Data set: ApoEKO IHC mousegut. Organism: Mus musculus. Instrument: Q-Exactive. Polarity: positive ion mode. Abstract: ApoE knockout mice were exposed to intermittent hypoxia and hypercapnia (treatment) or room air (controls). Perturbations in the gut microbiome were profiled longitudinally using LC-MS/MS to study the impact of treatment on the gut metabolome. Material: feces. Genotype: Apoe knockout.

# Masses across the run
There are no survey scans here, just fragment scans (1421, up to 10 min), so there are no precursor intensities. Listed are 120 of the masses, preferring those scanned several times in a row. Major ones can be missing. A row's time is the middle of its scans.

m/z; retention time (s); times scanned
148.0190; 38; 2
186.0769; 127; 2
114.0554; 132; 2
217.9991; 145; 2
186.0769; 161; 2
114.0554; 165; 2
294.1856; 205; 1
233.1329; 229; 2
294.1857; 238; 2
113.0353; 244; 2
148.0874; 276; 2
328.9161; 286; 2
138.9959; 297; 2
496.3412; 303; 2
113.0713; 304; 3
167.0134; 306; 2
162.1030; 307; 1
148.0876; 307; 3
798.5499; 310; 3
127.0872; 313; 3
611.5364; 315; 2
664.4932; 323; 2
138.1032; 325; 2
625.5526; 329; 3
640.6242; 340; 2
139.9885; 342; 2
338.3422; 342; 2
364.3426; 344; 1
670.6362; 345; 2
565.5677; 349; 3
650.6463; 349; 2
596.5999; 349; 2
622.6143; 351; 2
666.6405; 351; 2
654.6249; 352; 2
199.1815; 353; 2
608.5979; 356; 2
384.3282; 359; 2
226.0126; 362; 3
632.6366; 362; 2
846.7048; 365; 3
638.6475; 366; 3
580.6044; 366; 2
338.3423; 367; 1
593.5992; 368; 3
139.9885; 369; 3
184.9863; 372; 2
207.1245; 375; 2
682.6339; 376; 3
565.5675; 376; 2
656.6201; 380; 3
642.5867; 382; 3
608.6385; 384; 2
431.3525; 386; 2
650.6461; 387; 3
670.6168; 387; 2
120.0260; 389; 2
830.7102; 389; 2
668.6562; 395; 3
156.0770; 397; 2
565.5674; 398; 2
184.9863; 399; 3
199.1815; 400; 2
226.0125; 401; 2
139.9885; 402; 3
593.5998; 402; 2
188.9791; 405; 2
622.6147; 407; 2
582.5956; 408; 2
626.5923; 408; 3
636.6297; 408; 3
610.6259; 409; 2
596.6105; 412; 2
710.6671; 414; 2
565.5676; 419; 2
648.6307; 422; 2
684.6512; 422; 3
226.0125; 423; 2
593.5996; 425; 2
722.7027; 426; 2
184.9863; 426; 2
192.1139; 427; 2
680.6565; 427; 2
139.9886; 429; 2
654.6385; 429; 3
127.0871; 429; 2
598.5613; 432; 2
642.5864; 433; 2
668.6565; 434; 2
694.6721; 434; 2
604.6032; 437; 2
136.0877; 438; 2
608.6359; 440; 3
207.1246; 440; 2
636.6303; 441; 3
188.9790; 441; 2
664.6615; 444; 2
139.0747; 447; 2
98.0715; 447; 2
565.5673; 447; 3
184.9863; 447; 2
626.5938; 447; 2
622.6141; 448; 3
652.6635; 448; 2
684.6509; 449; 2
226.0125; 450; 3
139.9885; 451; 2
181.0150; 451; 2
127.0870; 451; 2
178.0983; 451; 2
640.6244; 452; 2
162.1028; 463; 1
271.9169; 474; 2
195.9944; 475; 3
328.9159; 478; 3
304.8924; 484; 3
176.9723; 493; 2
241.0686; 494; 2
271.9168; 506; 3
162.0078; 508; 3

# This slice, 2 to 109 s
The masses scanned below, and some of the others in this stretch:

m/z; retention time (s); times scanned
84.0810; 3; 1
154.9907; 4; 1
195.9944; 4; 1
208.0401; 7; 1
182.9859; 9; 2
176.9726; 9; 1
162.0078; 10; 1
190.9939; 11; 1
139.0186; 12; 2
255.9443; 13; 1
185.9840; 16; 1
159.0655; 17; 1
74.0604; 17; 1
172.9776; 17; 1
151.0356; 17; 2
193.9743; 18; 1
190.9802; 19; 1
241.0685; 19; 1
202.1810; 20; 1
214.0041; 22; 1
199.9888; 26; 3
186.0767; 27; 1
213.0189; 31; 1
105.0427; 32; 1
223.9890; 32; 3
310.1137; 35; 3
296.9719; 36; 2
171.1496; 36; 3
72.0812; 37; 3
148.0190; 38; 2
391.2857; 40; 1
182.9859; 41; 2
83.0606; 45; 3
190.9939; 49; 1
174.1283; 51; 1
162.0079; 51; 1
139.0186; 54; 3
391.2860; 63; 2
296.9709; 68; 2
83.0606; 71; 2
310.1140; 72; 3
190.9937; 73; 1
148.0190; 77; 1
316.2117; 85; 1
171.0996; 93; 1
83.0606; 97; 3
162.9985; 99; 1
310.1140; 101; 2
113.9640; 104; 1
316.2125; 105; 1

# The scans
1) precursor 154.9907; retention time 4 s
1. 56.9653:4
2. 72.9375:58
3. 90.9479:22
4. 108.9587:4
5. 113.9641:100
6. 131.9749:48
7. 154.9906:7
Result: Reads as inorganic or metal-containing ion.

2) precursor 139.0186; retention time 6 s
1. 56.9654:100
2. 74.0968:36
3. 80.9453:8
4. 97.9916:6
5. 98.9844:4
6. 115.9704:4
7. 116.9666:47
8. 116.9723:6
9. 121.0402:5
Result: Likely calcium adduct ion: CaC4H7N2O+.

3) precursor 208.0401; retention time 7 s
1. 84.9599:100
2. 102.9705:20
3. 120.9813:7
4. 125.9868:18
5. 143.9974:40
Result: Likely calcium adduct ion: CaC7H10N3O2+.

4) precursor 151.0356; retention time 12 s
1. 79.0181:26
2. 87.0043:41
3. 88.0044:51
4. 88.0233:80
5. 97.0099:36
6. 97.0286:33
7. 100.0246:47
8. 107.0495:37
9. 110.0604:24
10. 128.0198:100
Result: Likely magnesium adduct ion: MgC5H7N2O2+. This scan alone may not settle the call.

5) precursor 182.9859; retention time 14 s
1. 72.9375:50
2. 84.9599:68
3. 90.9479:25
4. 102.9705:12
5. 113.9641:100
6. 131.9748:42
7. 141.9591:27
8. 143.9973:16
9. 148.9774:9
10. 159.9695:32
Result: Reads as inorganic or metal-containing ion.

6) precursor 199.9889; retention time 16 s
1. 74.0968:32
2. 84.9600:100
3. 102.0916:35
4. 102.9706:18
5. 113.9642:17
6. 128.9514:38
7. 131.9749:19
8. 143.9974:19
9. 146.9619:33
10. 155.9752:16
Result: Reads as inorganic or metal-containing ion.

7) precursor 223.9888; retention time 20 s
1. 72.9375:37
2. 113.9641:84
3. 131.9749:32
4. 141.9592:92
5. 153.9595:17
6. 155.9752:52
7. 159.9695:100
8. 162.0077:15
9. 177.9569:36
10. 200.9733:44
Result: Reads as inorganic or metal-containing ion.

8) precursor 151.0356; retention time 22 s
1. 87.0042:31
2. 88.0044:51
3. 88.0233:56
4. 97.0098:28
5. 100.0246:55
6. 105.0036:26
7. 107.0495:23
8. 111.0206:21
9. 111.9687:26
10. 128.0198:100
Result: Likely magnesium adduct ion: MgC5H7N2O2+. This scan alone may not settle the call.

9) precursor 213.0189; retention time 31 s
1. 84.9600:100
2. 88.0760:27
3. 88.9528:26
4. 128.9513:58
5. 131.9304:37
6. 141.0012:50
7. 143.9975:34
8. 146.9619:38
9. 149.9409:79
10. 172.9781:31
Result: Reads as inorganic or metal-containing ion.

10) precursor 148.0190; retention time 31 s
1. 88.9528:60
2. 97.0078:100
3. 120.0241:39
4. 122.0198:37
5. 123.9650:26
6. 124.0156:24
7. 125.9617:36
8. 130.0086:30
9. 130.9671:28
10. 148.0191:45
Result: Neutral losses: H2O to 130.0086, CO to 120.0241. Formula: undetermined. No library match.

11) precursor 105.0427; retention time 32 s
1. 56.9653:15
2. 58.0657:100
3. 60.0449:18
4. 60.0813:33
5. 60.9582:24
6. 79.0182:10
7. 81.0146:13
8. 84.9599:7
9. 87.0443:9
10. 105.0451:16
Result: Composition C4H6N2Na+; not identified further. Another ion of the same compound would help confirm this.

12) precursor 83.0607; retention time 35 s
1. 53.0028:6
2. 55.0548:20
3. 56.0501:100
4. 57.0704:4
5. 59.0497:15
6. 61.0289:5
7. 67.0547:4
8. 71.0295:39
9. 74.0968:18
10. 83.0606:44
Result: Likely formula C4H6N2 ([M+H]+, ion C4H7N2+).
Peak assignments: 56.0501 C3H6N+ (loss of HCN); 83.0606 precursor
Candidates for C4H6N2 [M+H]+, with the chance of each: Fomepizole, Cc1cn[nH]c1 32%; 4-methylimidazole, Cc1cnc[nH]1 6%; something else 62%

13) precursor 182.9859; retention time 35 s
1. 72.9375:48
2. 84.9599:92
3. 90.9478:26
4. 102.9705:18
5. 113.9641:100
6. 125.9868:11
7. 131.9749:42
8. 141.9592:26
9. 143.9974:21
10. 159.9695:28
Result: Reads as inorganic or metal-containing ion.

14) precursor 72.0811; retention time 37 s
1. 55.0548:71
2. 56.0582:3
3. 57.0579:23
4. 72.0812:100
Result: Composition C4H10N+; not identified further.
Peak assignments: 55.0548 C4H7+ (loss of NH3); 72.0812 precursor

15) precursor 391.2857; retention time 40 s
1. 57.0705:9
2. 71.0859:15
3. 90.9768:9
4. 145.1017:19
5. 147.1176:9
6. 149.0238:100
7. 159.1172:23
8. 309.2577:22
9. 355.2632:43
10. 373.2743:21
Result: Composition C24H39O4+; not identified further.
Peak assignments: 57.0705 C4H9+; 71.0859 C5H11+; 145.1017 C11H13+; 147.1176 C11H15+; 149.0238 C8H5O3+; 159.1172 C12H15+; 309.2577 C23H33+; 355.2632 C24H35O2+ (loss of 2 H2O); 373.2743 C24H37O3+ (loss of H2O)

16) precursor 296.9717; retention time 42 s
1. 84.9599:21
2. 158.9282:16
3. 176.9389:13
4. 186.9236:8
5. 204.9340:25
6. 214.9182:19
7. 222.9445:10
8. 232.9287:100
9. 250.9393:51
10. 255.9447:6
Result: Reads as inorganic or metal-containing ion.

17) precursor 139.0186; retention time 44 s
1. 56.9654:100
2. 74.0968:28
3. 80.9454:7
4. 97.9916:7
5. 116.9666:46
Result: Likely calcium adduct ion: CaC4H7N2O+.

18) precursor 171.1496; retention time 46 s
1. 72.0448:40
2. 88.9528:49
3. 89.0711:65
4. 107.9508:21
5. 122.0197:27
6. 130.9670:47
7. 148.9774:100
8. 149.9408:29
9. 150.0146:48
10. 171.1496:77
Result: Composition C9H19N2O+; not identified further. Much of the strong signal is not assigned to this ion.

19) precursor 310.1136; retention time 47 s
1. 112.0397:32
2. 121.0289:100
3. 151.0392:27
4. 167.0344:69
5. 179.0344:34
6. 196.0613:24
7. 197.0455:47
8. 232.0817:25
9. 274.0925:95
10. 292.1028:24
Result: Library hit: N-acetylneuraminate; C11H19NO9; [M+H]+; CC(=O)NC1C(O)CC(O)(C(=O)O)OC1C(O)C(O)CO. The spectrum does not separate it from Aceneuramic acid (CC(=O)NC(C(O)CC(=O)C(=O)O)C(O)C(O)C(O)CO). Class: Organooxygen compounds.
Peak assignments: 112.0397 C5H6NO2+ (loss of C6H14O7); 121.0289 C7H5O2+; 151.0392 C8H7O3+; 167.0344 C8H7O4+; 179.0344 C9H7O4+; 196.0613 C9H10NO4+; 197.0455 C9H9O5+; 232.0817 C9H14NO6+ (loss of C2H6O3); 274.0925 C11H16NO7+ (loss of 2 H2O); 292.1028 C11H18NO8+ (loss of H2O)

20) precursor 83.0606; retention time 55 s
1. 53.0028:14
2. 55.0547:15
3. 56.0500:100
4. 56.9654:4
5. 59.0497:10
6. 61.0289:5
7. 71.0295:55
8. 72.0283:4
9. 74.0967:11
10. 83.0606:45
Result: Likely formula C4H6N2 ([M+H]+, ion C4H7N2+).
Peak assignments: 56.0500 C3H6N+ (loss of HCN); 83.0606 precursor
Candidates for C4H6N2 [M+H]+, with the chance of each: Fomepizole, Cc1cn[nH]c1 31%; 4-methylimidazole, Cc1cnc[nH]1 6%; something else 63%

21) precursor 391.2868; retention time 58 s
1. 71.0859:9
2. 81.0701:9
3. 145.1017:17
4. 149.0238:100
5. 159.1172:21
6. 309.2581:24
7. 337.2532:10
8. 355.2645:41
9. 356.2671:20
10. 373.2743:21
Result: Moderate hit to 12-Ketolithocholic acid, CC(CCC(=O)O)C1CCC2C3CCC4CC(O)CCC4(C)C3CC(=O)C12C; C24H38O4 as [M+H]+. The formula is firmer than the structure.
Peak assignments: 81.0701 C6H9+; 145.1017 C11H13+; 149.0238 C8H5O3+; 159.1172 C12H15+; 309.2581 C23H33+; 337.2532 C24H33O+ (loss of 3 H2O); 355.2645 C24H35O2+ (loss of 2 H2O); 373.2743 C24H37O3+ (loss of H2O)

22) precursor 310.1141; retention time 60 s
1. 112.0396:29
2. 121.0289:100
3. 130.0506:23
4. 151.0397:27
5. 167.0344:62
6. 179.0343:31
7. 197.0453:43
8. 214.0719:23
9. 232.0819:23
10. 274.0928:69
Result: C11H19NO9, seen as [M+H]+. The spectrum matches N-acetylneuraminate, C1(NC(C)=O)C(O)CC(O)(C(=O)O)OC1C(O)C(O)CO (MSI level 2). The isomer Aceneuramic acid (CC(=O)NC(C(O)CC(=O)C(=O)O)C(O)C(O)C(O)CO) fits about as well.
Peak assignments: 112.0396 C5H6NO2+ (loss of C6H14O7); 121.0289 C7H5O2+; 130.0506 C5H8NO3+ (loss of C6H12O6); 151.0397 C8H7O3+; 167.0344 C8H7O4+; 179.0343 C9H7O4+; 197.0453 C9H9O5+; 214.0719 C9H12NO5+; 232.0819 C9H14NO6+ (loss of C2H6O3); 274.0928 C11H16NO7+ (loss of 2 H2O)

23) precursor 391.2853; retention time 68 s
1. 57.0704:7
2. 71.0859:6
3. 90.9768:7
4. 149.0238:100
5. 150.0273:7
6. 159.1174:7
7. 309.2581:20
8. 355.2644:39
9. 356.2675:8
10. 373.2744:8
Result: Composition C24H39O4+; not identified further. Likely class: Steroids and steroid derivatives.
Peak assignments: 57.0704 C4H9+; 71.0859 C5H11+; 149.0238 C8H5O3+; 159.1174 C12H15+; 309.2581 C23H33+; 355.2644 C24H35O2+ (loss of 2 H2O); 373.2744 C24H37O3+ (loss of H2O)

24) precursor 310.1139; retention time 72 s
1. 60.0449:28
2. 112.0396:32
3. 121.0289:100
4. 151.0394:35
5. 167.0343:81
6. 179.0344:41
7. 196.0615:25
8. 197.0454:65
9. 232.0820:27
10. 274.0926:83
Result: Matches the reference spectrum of N-acetylneuraminate. Formula C11H19NO9, ion [M+H]+, structure CC(=O)NC1C(O)CC(O)(C(=O)O)OC1C(O)C(O)CO. The spectrum does not separate it from Aceneuramic acid (CC(=O)NC(C(O)CC(=O)C(=O)O)C(O)C(O)C(O)CO). Class: Organic oxygen compounds / Organooxygen compounds.
Peak assignments: 60.0449 C2H6NO+; 112.0396 C5H6NO2+ (loss of C6H14O7); 121.0289 C7H5O2+; 151.0394 C8H7O3+; 167.0343 C8H7O4+; 179.0344 C9H7O4+; 196.0615 C9H10NO4+; 197.0454 C9H9O5+; 232.0820 C9H14NO6+ (loss of C2H6O3); 274.0926 C11H16NO7+ (loss of 2 H2O)

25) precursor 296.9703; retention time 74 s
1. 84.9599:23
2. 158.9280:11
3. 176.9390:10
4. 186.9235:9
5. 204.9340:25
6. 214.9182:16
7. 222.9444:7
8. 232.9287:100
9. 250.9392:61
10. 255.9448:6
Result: Reads as inorganic or metal-containing ion.

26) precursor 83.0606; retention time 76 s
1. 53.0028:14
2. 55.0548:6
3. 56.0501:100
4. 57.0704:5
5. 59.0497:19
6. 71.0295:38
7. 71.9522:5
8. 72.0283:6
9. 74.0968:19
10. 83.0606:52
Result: Likely formula C4H6N2 ([M+H]+, ion C4H7N2+).
Peak assignments: 56.0501 C3H6N+ (loss of HCN); 83.0606 precursor
Candidates for C4H6N2 [M+H]+, with the chance of each: Fomepizole, Cc1cn[nH]c1 31%; 4-methylimidazole, Cc1cnc[nH]1 6%; something else 63%

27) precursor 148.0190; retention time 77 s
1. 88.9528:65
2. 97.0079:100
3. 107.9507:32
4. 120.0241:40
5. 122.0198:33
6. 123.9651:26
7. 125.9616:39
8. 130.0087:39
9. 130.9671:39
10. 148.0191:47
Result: Neutral losses: H2O to 130.0087, CO to 120.0241. Formula: undetermined. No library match.

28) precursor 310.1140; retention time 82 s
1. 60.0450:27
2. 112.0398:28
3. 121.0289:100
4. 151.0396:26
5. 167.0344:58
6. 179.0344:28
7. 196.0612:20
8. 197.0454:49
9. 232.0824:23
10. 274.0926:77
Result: Level 2: N-acetylneuraminate | C11H19NO9 | [M+H]+ | CC(=O)NC1C(O)CC(O)(C(=O)O)OC1C(O)C(O)CO The isomer Aceneuramic acid (CC(=O)NC(C(O)CC(=O)C(=O)O)C(O)C(O)C(O)CO) fits about as well.
Peak assignments: 60.0450 C2H6NO+; 112.0398 C5H6NO2+ (loss of C6H14O7); 121.0289 C7H5O2+; 151.0396 C8H7O3+; 167.0344 C8H7O4+; 179.0344 C9H7O4+; 196.0612 C9H10NO4+; 197.0454 C9H9O5+; 232.0824 C9H14NO6+ (loss of C2H6O3); 274.0926 C11H16NO7+ (loss of 2 H2O)

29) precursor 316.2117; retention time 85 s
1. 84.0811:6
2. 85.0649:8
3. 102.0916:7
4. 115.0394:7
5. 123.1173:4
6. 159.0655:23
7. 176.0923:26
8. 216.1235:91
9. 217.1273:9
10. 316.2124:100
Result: Tentatively COC(=O)CCC(=O)OCCN1C(C)(C)CC(O)CC1(C)C (C16H29NO5, [M+H]+).
Peak assignments: 84.0811 C5H10N+; 85.0649 C5H9O+; 102.0916 C5H12NO+; 115.0394 C5H7O3+; 123.1173 C9H15+ (loss of C7H15NO5); 159.0655 C7H11O4+ (loss of C9H19NO); 176.0923 C7H14NO4+ (loss of C9H16O); 216.1235 C10H18NO4+ (loss of C6H12O); 316.2124 precursor
Candidates for C16H29NO5 [M+H]+, with the chance of each: COC(=O)CCC(=O)OCCN1C(C)(C)CC(O)CC1(C)C 65%; C=C(CC(=O)OC)OOCCN1C(C)(C)CC(O)CC1(C)C 6%; COC(=O)CCC(=O)OCCN1C(C)(C)CCC(O)C1(C)C 3%; something else 26%

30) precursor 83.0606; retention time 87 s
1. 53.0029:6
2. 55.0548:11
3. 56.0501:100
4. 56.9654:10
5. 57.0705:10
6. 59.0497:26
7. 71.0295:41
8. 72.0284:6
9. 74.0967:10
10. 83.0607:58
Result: Likely formula C4H6N2 ([M+H]+, ion C4H7N2+).
Peak assignments: 56.0501 C3H6N+ (loss of HCN); 83.0607 precursor
Candidates for C4H6N2 [M+H]+, with the chance of each: Fomepizole, Cc1cn[nH]c1 31%; 4-methylimidazole, Cc1cnc[nH]1 6%; something else 63%

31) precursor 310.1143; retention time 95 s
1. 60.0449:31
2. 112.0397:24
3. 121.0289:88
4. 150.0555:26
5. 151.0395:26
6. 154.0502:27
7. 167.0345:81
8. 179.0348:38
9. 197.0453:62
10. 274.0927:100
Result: [M+H]+, C11H19NO9, CC(=O)NC1C(O)CC(O)(C(=O)O)OC1C(O)C(O)CO, N-acetylneuraminate [level 2] Alternative with the same formula: Aceneuramic acid (CC(=O)NC(C(O)CC(=O)C(=O)O)C(O)C(O)C(O)CO). Belongs to Organic oxygen compounds > Organooxygen compounds.
Peak assignments: 60.0449 C2H6NO+; 112.0397 C5H6NO2+ (loss of C6H14O7); 121.0289 C7H5O2+; 150.0555 C8H8NO2+; 151.0395 C8H7O3+; 154.0502 C7H8NO3+; 167.0345 C8H7O4+; 179.0348 C9H7O4+; 197.0453 C9H9O5+; 274.0927 C11H16NO7+ (loss of 2 H2O)

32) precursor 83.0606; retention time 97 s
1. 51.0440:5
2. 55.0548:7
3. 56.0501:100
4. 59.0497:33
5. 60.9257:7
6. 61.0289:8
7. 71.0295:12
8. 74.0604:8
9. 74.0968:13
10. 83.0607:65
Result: Likely formula C4H6N2 ([M+H]+, ion C4H7N2+).
Peak assignments: 56.0501 C3H6N+ (loss of HCN); 83.0607 precursor
Candidates for C4H6N2 [M+H]+, with the chance of each: Fomepizole, Cc1cn[nH]c1 31%; 4-methylimidazole, Cc1cnc[nH]1 6%; something else 63%

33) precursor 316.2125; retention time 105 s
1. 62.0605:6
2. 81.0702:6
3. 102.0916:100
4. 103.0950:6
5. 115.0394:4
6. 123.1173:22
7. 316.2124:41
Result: Likely formula C16H29NO5 ([M+H]+, ion C16H30NO5+). Likely class: Fatty Acyls.
Peak assignments: 62.0605 C2H8NO+; 81.0702 C6H9+; 102.0916 C5H12NO+; 115.0394 C5H7O3+; 123.1173 C9H15+ (loss of C7H15NO5); 316.2124 precursor
Candidates for C16H29NO5 [M+H]+, with the chance of each: COC(=O)CCC(=O)OCCN1C(C)(C)CC(O)CC1(C)C 11%; CC1(C)CC(OC(=O)CCCC(=O)O)CC(C)(C)N1CCO (in silico) 3%; COC(=O)CCC(=O)OC1CC(C)(C)N(CCO)C(C)(C)C1 (in silico) 3%; something else 83%

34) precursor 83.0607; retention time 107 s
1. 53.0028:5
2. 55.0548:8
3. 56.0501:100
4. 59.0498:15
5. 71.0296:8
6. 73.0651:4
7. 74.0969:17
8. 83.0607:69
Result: Likely formula C4H6N2 ([M+H]+, ion C4H7N2+).
Peak assignments: 56.0501 C3H6N+ (loss of HCN); 83.0607 precursor
Candidates for C4H6N2 [M+H]+, with the chance of each: Fomepizole, Cc1cn[nH]c1 31%; 4-methylimidazole, Cc1cnc[nH]1 6%; something else 63%

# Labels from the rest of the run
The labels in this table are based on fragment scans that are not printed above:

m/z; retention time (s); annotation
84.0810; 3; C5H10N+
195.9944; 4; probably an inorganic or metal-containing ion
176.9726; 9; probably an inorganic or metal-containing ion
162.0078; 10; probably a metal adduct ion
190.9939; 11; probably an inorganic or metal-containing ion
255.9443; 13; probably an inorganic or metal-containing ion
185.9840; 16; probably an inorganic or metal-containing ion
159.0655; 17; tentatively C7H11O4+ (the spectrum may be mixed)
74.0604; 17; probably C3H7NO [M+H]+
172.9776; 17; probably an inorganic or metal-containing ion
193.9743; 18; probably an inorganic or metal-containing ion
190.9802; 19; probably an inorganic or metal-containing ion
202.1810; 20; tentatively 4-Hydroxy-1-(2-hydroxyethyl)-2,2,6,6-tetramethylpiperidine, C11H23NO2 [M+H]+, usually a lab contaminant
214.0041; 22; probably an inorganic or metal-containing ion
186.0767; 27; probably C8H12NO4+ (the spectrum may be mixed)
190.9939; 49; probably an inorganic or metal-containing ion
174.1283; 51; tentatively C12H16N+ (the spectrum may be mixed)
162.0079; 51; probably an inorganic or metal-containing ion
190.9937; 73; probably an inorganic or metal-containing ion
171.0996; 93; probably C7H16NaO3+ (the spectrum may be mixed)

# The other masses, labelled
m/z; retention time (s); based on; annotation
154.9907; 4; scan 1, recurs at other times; probably an inorganic or metal-containing ion (perhaps background, or a peak's tail)
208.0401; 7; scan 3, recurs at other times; probably a calcium adduct ion (perhaps background, or a peak's tail)
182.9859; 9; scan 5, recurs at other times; probably an inorganic or metal-containing ion (perhaps background, or a peak's tail)
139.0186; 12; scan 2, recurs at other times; probably a calcium adduct ion (perhaps background, or a peak's tail)
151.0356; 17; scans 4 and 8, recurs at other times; probably a magnesium adduct ion (perhaps background, or a peak's tail)
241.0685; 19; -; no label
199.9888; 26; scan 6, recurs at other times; probably an inorganic or metal-containing ion (perhaps background, or a peak's tail)
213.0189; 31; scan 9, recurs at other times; probably an inorganic or metal-containing ion (perhaps background, or a peak's tail)
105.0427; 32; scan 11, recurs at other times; probably C4H6N2Na+ (perhaps background, or a peak's tail)
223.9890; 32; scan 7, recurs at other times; probably an inorganic or metal-containing ion (perhaps background, or a peak's tail)
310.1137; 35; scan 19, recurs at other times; putatively N-acetylneuraminate or an isomer, C11H19NO9 [M+H]+ (perhaps background, or a peak's tail)
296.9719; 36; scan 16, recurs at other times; probably an inorganic or metal-containing ion (perhaps background, or a peak's tail)
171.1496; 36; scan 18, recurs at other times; probably C9H19N2O+ (the spectrum may be mixed) (perhaps background, or a peak's tail)
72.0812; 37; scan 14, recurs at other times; C4H10N+ (perhaps background, or a peak's tail)
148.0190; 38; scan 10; no label
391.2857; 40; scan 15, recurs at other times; C24H39O4+ (perhaps background, or a peak's tail)
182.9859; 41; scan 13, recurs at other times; probably an inorganic or metal-containing ion (perhaps background, or a peak's tail)
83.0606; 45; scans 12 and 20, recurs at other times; probably C4H6N2 [M+H]+ (perhaps background, or a peak's tail)
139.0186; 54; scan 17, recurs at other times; probably a calcium adduct ion (perhaps background, or a peak's tail)
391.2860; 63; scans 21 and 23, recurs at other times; tentatively 12-Ketolithocholic acid or an isomer, C24H38O4 [M+H]+ (perhaps background, or a peak's tail)
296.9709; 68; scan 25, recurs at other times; probably an inorganic or metal-containing ion (perhaps background, or a peak's tail)
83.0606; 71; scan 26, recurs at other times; probably C4H6N2 [M+H]+ (perhaps background, or a peak's tail)
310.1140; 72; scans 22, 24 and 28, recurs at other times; putatively N-acetylneuraminate or an isomer, C11H19NO9 [M+H]+ (perhaps background, or a peak's tail)
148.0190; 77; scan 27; no label
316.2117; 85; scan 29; tentatively COC(=O)CCC(=O)OCCN1C(C)(C)CC(O)CC1(C)C, C16H29NO5 [M+H]+, usually a lab contaminant
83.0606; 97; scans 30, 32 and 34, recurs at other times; probably C4H6N2 [M+H]+ (perhaps background, or a peak's tail)
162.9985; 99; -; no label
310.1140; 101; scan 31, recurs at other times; putatively N-acetylneuraminate or an isomer, C11H19NO9 [M+H]+ (perhaps background, or a peak's tail)
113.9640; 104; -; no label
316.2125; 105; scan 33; probably C16H29NO5 [M+H]+